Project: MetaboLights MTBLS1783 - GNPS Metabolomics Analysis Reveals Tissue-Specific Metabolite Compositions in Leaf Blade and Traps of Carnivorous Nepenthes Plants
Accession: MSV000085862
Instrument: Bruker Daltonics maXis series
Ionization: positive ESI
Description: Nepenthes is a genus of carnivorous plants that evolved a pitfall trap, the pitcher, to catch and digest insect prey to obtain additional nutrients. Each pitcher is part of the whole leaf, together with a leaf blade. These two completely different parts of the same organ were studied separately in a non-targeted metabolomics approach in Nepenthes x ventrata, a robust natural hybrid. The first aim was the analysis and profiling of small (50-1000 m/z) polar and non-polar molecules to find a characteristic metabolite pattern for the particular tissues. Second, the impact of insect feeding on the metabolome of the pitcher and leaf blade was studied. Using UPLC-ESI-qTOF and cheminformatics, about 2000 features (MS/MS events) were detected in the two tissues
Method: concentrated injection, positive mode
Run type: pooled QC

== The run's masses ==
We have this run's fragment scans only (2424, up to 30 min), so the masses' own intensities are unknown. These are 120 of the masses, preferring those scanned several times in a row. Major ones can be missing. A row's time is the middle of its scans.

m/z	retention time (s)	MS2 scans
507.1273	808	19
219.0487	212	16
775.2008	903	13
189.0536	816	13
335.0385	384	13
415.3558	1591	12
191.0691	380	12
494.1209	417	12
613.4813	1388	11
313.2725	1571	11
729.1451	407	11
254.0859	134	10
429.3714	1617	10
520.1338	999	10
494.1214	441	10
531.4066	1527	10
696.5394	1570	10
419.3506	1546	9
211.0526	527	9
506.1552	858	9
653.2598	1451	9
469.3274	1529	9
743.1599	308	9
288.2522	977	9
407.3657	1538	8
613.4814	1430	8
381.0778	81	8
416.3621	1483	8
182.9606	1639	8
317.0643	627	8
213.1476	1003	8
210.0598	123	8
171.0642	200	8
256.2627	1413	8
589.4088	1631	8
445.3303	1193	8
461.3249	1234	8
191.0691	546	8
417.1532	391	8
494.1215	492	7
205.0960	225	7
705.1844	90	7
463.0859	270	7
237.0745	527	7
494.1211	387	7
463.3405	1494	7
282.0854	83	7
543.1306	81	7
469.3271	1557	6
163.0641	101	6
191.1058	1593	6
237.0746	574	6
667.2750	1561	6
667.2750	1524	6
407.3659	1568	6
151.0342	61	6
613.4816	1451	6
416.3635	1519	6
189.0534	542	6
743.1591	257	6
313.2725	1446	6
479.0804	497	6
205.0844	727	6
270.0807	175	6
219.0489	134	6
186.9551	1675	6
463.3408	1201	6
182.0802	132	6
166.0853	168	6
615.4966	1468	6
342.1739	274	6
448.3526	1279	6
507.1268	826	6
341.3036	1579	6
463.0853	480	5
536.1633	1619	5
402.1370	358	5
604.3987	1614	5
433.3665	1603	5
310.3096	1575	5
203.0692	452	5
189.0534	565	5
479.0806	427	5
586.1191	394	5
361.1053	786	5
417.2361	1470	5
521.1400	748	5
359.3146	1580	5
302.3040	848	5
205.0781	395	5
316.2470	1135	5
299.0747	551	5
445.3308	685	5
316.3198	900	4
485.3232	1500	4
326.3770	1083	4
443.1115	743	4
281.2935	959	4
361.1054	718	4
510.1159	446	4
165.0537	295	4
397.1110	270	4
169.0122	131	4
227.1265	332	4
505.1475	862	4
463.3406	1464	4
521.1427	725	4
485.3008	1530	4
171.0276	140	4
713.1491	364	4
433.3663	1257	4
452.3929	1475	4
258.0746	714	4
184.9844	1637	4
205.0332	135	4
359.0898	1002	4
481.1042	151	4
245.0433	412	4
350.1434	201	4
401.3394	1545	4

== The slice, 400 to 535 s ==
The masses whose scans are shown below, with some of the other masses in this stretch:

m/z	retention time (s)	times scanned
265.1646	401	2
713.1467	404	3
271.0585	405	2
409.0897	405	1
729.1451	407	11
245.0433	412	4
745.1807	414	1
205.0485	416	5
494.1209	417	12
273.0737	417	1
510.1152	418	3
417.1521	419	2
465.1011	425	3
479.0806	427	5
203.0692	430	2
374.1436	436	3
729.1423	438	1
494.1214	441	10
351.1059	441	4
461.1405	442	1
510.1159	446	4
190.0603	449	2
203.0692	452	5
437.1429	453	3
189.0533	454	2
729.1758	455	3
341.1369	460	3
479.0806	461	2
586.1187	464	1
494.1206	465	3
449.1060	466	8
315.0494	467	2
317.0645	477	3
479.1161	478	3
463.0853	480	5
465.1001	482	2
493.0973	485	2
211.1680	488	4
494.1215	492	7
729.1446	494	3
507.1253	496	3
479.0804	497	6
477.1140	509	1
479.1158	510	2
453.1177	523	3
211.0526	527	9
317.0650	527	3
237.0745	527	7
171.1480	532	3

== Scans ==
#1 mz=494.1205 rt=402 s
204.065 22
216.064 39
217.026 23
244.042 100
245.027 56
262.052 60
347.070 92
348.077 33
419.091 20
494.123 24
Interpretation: Ion C21H24N3O9S+, likely [M+H]+ of C21H23N3O9S; structure open. (p = 0.75). Likely class: Carboxylic acids and derivatives.
Chance of each structure for C21H23N3O9S [M+H]+: CC1=C(SCC(NC(=O)CCC(N)C(=O)O)C(=O)NCC(=O)O)C(=O)c2c(O)cccc2C1=O (50%); other (50%)
Annotated peaks: 204.065 C11H10NO3+; 216.064 C4H14N3O5S+; 244.042 C13H10NO2S+; 347.070 C16H15N2O5S+; 348.077 C16H16N2O5S+•; 419.091 C19H19N2O7S+ (loss of C2H5NO2); 494.123 C21H24N3O9S+ (precursor)

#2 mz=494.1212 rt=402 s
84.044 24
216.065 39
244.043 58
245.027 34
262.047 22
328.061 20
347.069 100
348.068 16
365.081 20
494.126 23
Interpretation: Ion C21H24N3O9S+, likely [M+H]+ of C21H23N3O9S; structure open. (p = 0.75). Likely class: Carboxylic acids and derivatives.
Chance of each structure for C21H23N3O9S [M+H]+: CC1=C(SCC(NC(=O)CCC(N)C(=O)O)C(=O)NCC(=O)O)C(=O)c2c(O)cccc2C1=O (50%); other (50%)
Annotated peaks: 84.044 C4H6NO+; 244.043 C13H10NO2S+; 245.027 C13H9O3S+; 347.069 C16H15N2O5S+; 348.068 C20H14NO3S+; 365.081 C16H17N2O6S+; 494.126 C21H24N3O9S+ (precursor)

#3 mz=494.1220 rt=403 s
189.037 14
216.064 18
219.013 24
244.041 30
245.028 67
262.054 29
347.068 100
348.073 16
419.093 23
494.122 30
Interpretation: Ion C21H24N3O9S+, likely [M+H]+ of C21H23N3O9S; structure open. This scan alone may not settle the call. (p = 0.76).
Chance of each structure for C21H23N3O9S [M+H]+: CC1=C(SCC(NC(=O)CCC(N)C(=O)O)C(=O)NCC(=O)O)C(=O)c2c(O)cccc2C1=O (36%); other (64%)
Annotated peaks: 189.037 C11H9OS+; 216.064 C4H14N3O5S+; 219.013 C7H7O8+; 244.041 C4H10N3O9+; 245.028 C9H9O8+; 262.054 C9H12NO8+; 347.068 C16H15N2O5S+; 494.122 C21H24N3O9S+ (precursor)

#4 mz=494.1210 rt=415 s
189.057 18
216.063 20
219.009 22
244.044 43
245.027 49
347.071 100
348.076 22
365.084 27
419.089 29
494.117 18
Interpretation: Ion C21H24N3O9S+, likely [M+H]+ of C21H23N3O9S; structure open. (p = 0.77). Likely class: Carboxylic acids and derivatives.
Chance of each structure for C21H23N3O9S [M+H]+: CC1=C(SCC(NC(=O)CCC(N)C(=O)O)C(=O)NCC(=O)O)C(=O)c2c(O)cccc2C1=O (50%); other (50%)
Annotated peaks: 189.057 C8H13O3S+; 216.063 C9H12O6+•; 219.009 C9H5N3O2S+•; 244.044 C9H10NO7+; 245.027 C13H9O3S+; 347.071 C16H15N2O5S+; 365.084 C15H15N3O8+•; 419.089 C19H19N2O7S+ (loss of C2H5NO2); 494.117 C21H24N3O9S+ (precursor)

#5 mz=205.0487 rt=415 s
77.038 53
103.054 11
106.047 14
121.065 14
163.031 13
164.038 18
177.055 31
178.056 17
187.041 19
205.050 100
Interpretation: Composition C11H9O4+; not identified further. This scan alone may not settle the call. (p = 0.97).
Annotated peaks: 77.038 C6H5+; 103.054 C8H7+; 121.065 C8H9O+ (loss of C3O3); 177.055 C10H9O3+ (loss of CO); 205.050 C11H9O4+ (precursor)

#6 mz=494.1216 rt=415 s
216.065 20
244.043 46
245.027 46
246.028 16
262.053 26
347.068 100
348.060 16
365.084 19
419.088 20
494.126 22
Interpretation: Ion C21H24N3O9S+, likely [M+H]+ of C21H23N3O9S; structure open. (p = 0.77). Likely class: Carboxylic acids and derivatives.
Chance of each structure for C21H23N3O9S [M+H]+: CC1=C(SCC(NC(=O)CCC(N)C(=O)O)C(=O)NCC(=O)O)C(=O)c2c(O)cccc2C1=O (50%); other (50%)
Annotated peaks: 244.043 C13H10NO2S+; 245.027 C13H9O3S+; 262.053 C13H12NO3S+; 347.068 C16H15N2O5S+; 348.060 C18H10N3O5+; 494.126 C21H24N3O9S+ (precursor)

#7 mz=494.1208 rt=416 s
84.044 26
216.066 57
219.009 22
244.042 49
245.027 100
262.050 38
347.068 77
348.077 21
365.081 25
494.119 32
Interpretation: Ion C21H24N3O9S+, likely [M+H]+ of C21H23N3O9S; structure open. (p = 0.77). Likely class: Carboxylic acids and derivatives.
Chance of each structure for C21H23N3O9S [M+H]+: CC1=C(SCC(NC(=O)CCC(N)C(=O)O)C(=O)NCC(=O)O)C(=O)c2c(O)cccc2C1=O (50%); other (50%)
Annotated peaks: 84.044 C4H6NO+; 216.066 C12H10NO3+; 219.009 C9H5N3O2S+•; 244.042 C13H10NO2S+; 245.027 C13H9O3S+; 347.068 C13H17NO8S+•; 348.077 C16H16N2O5S+•; 365.081 C16H17N2O6S+; 494.119 C21H24N3O9S+ (precursor)

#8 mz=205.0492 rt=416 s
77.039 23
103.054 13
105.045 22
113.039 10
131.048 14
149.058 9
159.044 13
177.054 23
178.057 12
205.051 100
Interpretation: Composition C11H9O4+; not identified further.

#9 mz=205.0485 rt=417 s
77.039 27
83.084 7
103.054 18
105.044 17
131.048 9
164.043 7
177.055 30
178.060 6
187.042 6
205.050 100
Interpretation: Ion C11H9O4+, likely [M+H]+ of C11H8O4; structure open. (p = 0.74).
Annotated peaks: 77.039 C6H5+; 103.054 C8H7+; 131.048 C9H7O+ (loss of C2H2O3); 177.055 C10H9O3+ (loss of CO); 205.050 C11H9O4+ (precursor)

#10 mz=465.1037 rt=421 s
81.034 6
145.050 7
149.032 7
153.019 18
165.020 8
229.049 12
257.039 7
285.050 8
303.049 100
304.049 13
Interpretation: Formula only (level 4): ion C20H14FN8O5+; adduct uncertain.
Annotated peaks: 229.049 C13H9O4+

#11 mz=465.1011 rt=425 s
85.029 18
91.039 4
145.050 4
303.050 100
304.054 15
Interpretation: Composition C21H21O12+; not identified further. (p = 1.00). Likely class: Flavonoids.
Annotated peaks: 85.029 C4H5O2+; 91.039 C3H7O3+; 303.050 C15H11O7+

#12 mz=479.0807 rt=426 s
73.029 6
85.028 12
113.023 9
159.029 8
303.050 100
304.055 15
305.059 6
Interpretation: Level 3: C21H18O13 | [M+H]+ | Quercetin-3-O-glucuronide or isomer | Oc1ccc(-c2oc3cc(O)cc(O)c3c(=O)c2OC2OC(C(=O)O)C(O)C(O)C2O)cc1O.
Annotated peaks: 73.029 C3H5O2+; 85.028 C4H5O2+; 113.023 C5H5O3+; 159.029 C6H7O5+; 303.050 C15H11O7+

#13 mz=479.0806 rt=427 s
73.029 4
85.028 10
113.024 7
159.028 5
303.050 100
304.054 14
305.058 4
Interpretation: [M+H]+ of Quercetin-3-O-glucuronide (C21H18O13); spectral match. O=C(O)C1OC(Oc2c(-c3ccc(O)c(O)c3)oc3cc(O)cc(O)c3c2=O)C(O)C(O)C1O Isomers are not excluded. (Phenylpropanoids and polyketides / Flavonoids).
Annotated peaks: 73.029 C3H5O2+; 85.028 C4H5O2+; 113.024 C5H5O3+; 159.028 C6H7O5+; 303.050 C15H11O7+

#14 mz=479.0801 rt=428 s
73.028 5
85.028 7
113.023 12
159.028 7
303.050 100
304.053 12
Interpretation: C21H18O13, seen as [M+H]+. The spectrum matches Quercetin-3-O-glucuronide, O=C(O)C1OC(Oc2c(-c3ccc(O)c(O)c3)oc3cc(O)cc(O)c3c2=O)C(O)C(O)C1O (MSI level 2). No standard was run, so an isomer is possible.
Annotated peaks: 73.028 C3H5O2+; 85.028 C4H5O2+; 113.023 C5H5O3+; 159.028 C6H7O5+; 303.050 C15H11O7+

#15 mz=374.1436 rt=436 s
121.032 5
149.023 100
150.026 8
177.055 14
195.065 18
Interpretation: Ion C16H24NO9+, likely [M+NH4]+ of C16H20O9; structure open. (p = 0.99). Likely class: Organooxygen compounds.
Chance of each structure for C16H20O9 [M+NH4]+: CCOC(=O)c1ccccc1C(=O)OC1OC(CO)C(O)C(O)C1O (in silico) (17%); other (83%)
Annotated peaks: 149.023 C8H5O3+; 177.055 C10H9O3+; 195.065 C10H11O4+

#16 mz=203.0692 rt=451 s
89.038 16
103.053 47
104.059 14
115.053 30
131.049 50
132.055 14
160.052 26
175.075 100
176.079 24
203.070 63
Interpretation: Composition C12H11O3+; not identified further. (p = 1.00).
Annotated peaks: 89.038 C7H5+; 103.053 C8H7+; 115.053 C9H7+ (loss of C3H4O3); 131.049 C9H7O+ (loss of C3H4O2); 160.052 C10H8O2+•; 175.075 C11H11O2+ (loss of CO); 203.070 C12H11O3+ (precursor)

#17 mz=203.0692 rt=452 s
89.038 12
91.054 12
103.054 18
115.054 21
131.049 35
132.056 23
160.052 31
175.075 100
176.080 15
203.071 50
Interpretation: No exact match. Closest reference: 3,4-Dimethoxycinnamic acid, COc1ccc(C=CC(=O)O)cc1OC ([M+H-H2O]+ 191.0703), shifted by +12.0000 (+C). That gives C12H11O3+. The scaffold is a hypothesis.
Annotated peaks: 89.038 C7H5+; 91.054 C7H7+; 103.054 C8H7+; 115.054 C9H7+ (loss of C3H4O3); 131.049 C9H7O+ (loss of C3H4O2); 160.052 C10H8O2+•; 175.075 C11H11O2+ (loss of CO); 203.071 C12H11O3+ (precursor)

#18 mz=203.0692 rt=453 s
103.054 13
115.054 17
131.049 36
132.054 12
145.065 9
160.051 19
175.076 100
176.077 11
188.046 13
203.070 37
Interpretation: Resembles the [M+H-H2O]+ spectrum of 3,4-Dimethoxycinnamic acid (COc1ccc(C=CC(=O)O)cc1OC, m/z 191.0703); the precursor differs by +C. That gives C12H11O3+. The link is tentative.
Annotated peaks: 103.054 C8H7+; 115.054 C9H7+ (loss of C3H4O3); 131.049 C9H7O+ (loss of C3H4O2); 145.065 C10H9O+ (loss of C2H2O2); 160.051 C10H8O2+•; 175.076 C11H11O2+ (loss of CO); 188.046 C11H8O3+•; 203.070 C12H11O3+ (precursor)

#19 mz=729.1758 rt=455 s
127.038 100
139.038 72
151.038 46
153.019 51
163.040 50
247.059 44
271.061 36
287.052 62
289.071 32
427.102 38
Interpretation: Ion C38H33O15+, likely [M+H]+ of C38H32O15; structure open. (p = 0.94).
Annotated peaks: 127.038 C6H7O3+; 139.038 C7H7O3+; 151.038 C8H7O3+; 163.040 C9H7O3+; 247.059 C13H11O5+; 271.061 C15H11O5+; 289.071 C15H13O6+; 427.102 C22H19O9+

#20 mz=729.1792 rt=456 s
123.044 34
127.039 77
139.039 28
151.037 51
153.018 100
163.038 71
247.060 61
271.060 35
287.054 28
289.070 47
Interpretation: Ion C38H33O15+, likely [M+H]+ of C38H32O15; structure open. (p = 0.95). Likely class: Flavonoids.
Annotated peaks: 123.044 C7H7O2+; 127.039 C6H7O3+; 139.039 C7H7O3+; 153.018 C7H5O4+; 247.060 C13H11O5+; 271.060 C15H11O5+; 287.054 C15H11O6+; 289.070 C15H13O6+

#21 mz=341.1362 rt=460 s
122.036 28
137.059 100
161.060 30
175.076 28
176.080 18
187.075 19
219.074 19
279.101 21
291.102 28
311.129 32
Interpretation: Composition C20H21O5+; not identified further. (p = 1.00).
Annotated peaks: 122.036 C7H6O2+•; 137.059 C8H9O2+; 161.060 C10H9O2+; 175.076 C11H11O2+; 187.075 C12H11O2+; 279.101 C18H15O3+ (loss of C2H6O2); 291.102 C19H15O3+; 311.129 C19H19O4+ (loss of CH2O)

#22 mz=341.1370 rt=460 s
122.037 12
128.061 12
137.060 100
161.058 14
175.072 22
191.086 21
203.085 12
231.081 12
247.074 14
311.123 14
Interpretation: Composition C20H21O5+; not identified further. (p = 1.00).
Annotated peaks: 122.037 C7H6O2+•; 128.061 C10H8+•; 137.060 C8H9O2+; 203.085 C16H11+; 231.081 C17H11O+; 247.074 C17H11O2+

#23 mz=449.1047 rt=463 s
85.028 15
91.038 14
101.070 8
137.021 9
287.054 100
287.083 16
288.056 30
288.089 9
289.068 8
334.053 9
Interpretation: Composition C21H21O11+; not identified further. (p = 0.99). Likely class: Flavonoids.
Annotated peaks: 85.028 C4H5O2+; 287.054 C15H11O6+

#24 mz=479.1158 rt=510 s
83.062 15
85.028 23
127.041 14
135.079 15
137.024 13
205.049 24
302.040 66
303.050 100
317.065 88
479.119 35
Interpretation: Composition C22H23O12+; not identified further. (p = 1.00).
Annotated peaks: 85.028 C4H5O2+; 137.024 C7H5O3+; 205.049 C11H9O4+; 303.050 C15H11O7+; 317.065 C16H13O7+; 479.119 C22H23O12+ (precursor)

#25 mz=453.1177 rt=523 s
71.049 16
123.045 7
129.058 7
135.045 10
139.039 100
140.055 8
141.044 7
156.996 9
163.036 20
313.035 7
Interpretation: Best ion formula, uncertain: C24H21O9+. This scan alone may not settle the call. (p = 0.85).
Chance of each structure for C24H20O9 [M+H]+: Epigallocatechin 3-O-p-coumarate, O=C(C=Cc1ccc(O)cc1)OC1Cc2c(O)cc(O)cc2OC1c1cc(O)c(O)c(O)c1 (7%); CC(=O)Oc1ccccc1C(=O)OC1Cc2c(O)cc(O)cc2OC1c1ccc(O)c(O)c1 (5%); other (88%)
Annotated peaks: 71.049 C4H7O+; 139.039 C7H7O3+; 313.035 C16H9O7+

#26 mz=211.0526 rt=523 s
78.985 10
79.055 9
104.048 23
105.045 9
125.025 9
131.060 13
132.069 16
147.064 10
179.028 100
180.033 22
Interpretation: Ion C9H11N2O2S+, likely [M+H]+ of C9H10N2O2S; structure open. (p = 0.81).
Annotated peaks: 78.985 CH3O2S+; 105.045 C6H5N2+; 131.060 C8H7N2+ (loss of CH4O2S); 132.069 C8H8N2+•; 179.028 C8H7N2OS+ (loss of CH4O)

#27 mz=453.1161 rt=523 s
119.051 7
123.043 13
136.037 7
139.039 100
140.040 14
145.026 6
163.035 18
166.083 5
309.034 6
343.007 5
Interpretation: Best ion formula, uncertain: C24H21O9+. This scan alone may not settle the call. (p = 0.78).
Chance of each structure for C24H20O9 [M+H]+: CC(=O)Oc1ccccc1C(=O)OC1Cc2c(O)cc(O)cc2OC1c1ccc(O)c(O)c1 (17%); Epigallocatechin 3-O-p-coumarate, O=C(C=Cc1ccc(O)cc1)OC1Cc2c(O)cc(O)cc2OC1c1cc(O)c(O)c(O)c1 (10%); O=C(C=Cc1ccccc1O)OC1Cc2c(O)cc(O)cc2OC1c1cc(O)c(O)c(O)c1 (3%); Cc1c(O)cc(C=CC(=O)O)c2cc(C3Oc4cc(O)cc(O)c4CC3O)cc(=O)c(O)c12 (3%); other (67%)
Annotated peaks: 123.043 C7H7O2+; 139.039 C7H7O3+

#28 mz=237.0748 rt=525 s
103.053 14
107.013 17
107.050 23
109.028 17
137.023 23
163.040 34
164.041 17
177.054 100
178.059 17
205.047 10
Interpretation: Best ion formula, uncertain: C12H13O5+. This scan alone may not settle the call. (p = 0.84).
Annotated peaks: 109.028 C6H5O2+; 137.023 C7H5O3+; 163.040 C9H7O3+ (loss of C3H6O2); 177.054 C10H9O3+ (loss of C2H4O2)

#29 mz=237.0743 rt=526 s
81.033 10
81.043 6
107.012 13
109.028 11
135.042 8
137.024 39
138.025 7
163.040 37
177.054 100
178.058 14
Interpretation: Best ion formula, uncertain: C12H13O5+. This scan alone may not settle the call. (p = 0.84).
Annotated peaks: 81.033 C5H5O+; 109.028 C6H5O2+; 137.024 C7H5O3+; 163.040 C9H7O3+ (loss of C3H6O2); 177.054 C10H9O3+ (loss of C2H4O2)

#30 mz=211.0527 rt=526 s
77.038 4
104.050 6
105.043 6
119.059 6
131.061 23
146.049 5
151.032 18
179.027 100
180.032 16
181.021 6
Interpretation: Ion C9H11N2O2S+, likely [M+H]+ of C9H10N2O2S; structure open. This scan alone may not settle the call. (p = 0.79).
Annotated peaks: 77.038 C6H5+; 104.050 C7H6N+; 131.061 C8H7N2+ (loss of CH4O2S); 151.032 C7H7N2S+ (loss of C2H4O2); 179.027 C8H7N2OS+ (loss of CH4O)

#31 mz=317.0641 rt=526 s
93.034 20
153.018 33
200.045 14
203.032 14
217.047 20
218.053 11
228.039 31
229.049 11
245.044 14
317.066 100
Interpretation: Composition C16H13O7+; not identified further.

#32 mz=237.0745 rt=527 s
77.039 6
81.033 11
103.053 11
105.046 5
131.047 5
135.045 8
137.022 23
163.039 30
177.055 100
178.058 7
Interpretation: Best ion formula, uncertain: C12H13O5+. This scan alone may not settle the call. (p = 0.84).
Annotated peaks: 77.039 C6H5+; 81.033 C5H5O+; 103.053 C8H7+; 135.045 C8H7O2+; 163.039 C9H7O3+ (loss of C3H6O2); 177.055 C10H9O3+ (loss of C2H4O2)

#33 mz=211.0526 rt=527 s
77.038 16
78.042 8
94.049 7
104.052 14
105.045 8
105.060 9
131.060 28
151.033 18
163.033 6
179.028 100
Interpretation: Ion C9H11N2O2S+, likely [M+H]+ of C9H10N2O2S; structure open. This scan alone may not settle the call. (p = 0.85).
Annotated peaks: 77.038 C6H5+; 105.045 C6H5N2+; 131.060 C8H7N2+ (loss of CH4O2S); 163.033 C8H7N2S+ (loss of CH4O2); 179.028 C8H7N2OS+ (loss of CH4O)

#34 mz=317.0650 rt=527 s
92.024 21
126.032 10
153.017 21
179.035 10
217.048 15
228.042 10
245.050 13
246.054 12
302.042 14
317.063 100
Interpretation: Small ions: 92.024 C4H2N3+.

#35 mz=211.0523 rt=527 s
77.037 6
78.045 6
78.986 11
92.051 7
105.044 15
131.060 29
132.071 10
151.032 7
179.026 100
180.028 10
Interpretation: Best ion formula, uncertain: C9H11N2O2S+. This scan alone may not settle the call.

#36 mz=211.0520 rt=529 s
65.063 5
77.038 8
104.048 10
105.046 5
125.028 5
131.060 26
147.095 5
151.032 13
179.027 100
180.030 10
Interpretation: Ion C9H11N2O2S+, likely [M+H]+ of C9H10N2O2S; structure open. (p = 0.95).
Annotated peaks: 77.038 C6H5+; 131.060 C8H7N2+ (loss of CH4O2S); 151.032 C7H7N2S+ (loss of C2H4O2); 179.027 C8H7N2OS+ (loss of CH4O)

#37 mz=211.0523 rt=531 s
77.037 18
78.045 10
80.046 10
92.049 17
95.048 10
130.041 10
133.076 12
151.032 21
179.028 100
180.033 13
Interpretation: Ion C9H11N2O2S+, likely [M+H]+ of C9H10N2O2S; structure open. (p = 0.82).
Annotated peaks: 92.049 C6H6N+; 95.048 C6H7O+; 130.041 C9H6O+•; 133.076 C8H9N2+ (loss of CH2O2S); 151.032 C7H7N2S+ (loss of C2H4O2); 179.028 C8H7N2OS+ (loss of CH4O)

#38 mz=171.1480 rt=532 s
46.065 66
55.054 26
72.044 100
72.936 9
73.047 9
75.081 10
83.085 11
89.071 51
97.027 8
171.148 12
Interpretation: [M+H]+ of C9H18N2O, probably 3-Cyclohexyl-1,1-dimethylurea, CN(C)C(=O)NC1CCCCC1. (p = 0.81). Likely class: Organic carbonic acids and derivatives.
Chance of each structure for C9H18N2O [M+H]+: 3-Cyclohexyl-1,1-dimethylurea, CN(C)C(=O)NC1CCCCC1 (81%); other (19%)
Annotated peaks: 46.065 C2H8N+; 55.054 C4H7+; 72.044 C3H6NO+ (loss of C6H13N); 75.081 C4H11O+ (loss of C5H8N2); 83.085 C6H11+ from *C1CCCCC1; 89.071 C3H9N2O+ (loss of C6H10); 171.148 C9H19N2O+ (precursor)

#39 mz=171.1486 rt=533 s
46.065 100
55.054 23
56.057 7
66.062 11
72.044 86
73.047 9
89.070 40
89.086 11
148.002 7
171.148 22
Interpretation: [M+H]+ of C9H18N2O, probably 3-Cyclohexyl-1,1-dimethylurea, CN(C)C(=O)NC1CCCCC1. (p = 0.80).
Chance of each structure for C9H18N2O [M+H]+: 3-Cyclohexyl-1,1-dimethylurea, CN(C)C(=O)NC1CCCCC1 (80%); other (20%)
Annotated peaks: 46.065 C2H8N+; 55.054 C4H7+; 72.044 C3H6NO+ (loss of C6H13N); 89.070 C3H9N2O+ (loss of C6H10); 171.148 C9H19N2O+ (precursor)

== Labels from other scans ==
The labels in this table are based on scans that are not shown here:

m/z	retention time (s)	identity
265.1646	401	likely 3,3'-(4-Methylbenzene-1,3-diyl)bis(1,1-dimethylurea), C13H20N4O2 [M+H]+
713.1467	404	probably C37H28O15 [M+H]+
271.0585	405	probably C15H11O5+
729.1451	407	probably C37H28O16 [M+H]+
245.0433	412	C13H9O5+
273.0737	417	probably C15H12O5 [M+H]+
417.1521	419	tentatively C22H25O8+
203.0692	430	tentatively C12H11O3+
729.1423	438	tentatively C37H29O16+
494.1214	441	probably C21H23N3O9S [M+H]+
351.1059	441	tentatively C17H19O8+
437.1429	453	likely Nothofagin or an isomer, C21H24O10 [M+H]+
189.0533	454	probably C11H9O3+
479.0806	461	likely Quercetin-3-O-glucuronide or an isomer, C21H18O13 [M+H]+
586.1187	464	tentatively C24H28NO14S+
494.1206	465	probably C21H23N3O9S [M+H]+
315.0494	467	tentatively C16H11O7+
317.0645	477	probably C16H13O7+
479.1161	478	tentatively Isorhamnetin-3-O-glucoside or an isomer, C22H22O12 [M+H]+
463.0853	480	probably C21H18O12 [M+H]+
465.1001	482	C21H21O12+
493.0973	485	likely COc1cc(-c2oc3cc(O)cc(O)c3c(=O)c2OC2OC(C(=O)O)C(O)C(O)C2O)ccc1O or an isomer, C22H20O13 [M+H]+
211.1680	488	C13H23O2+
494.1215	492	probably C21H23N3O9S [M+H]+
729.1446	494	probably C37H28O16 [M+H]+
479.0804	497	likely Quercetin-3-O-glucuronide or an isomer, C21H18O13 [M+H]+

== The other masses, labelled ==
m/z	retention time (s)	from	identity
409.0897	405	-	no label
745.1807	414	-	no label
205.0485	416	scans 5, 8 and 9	probably C11H8O4 [M+H]+
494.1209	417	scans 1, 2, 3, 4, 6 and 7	probably C21H23N3O9S [M+H]+
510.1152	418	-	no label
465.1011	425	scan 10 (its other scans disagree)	C20H14FN8O5+
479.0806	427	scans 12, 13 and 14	putatively Quercetin-3-O-glucuronide or an isomer, C21H18O13 [M+H]+
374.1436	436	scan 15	probably C16H20O9 [M+NH4]+
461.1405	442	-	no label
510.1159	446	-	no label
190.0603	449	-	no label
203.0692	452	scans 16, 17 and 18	C12H11O3+
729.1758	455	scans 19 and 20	probably C38H32O15 [M+H]+
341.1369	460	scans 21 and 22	C20H21O5+
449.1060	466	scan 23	C21H21O11+
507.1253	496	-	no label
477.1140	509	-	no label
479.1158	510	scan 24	C22H23O12+
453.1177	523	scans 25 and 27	tentatively C24H21O9+
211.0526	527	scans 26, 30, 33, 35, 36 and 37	probably C9H10N2O2S [M+H]+
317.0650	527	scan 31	probably C16H13O7+
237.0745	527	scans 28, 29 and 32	tentatively C12H13O5+
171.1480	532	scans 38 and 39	likely 3-Cyclohexyl-1,1-dimethylurea, C9H18N2O [M+H]+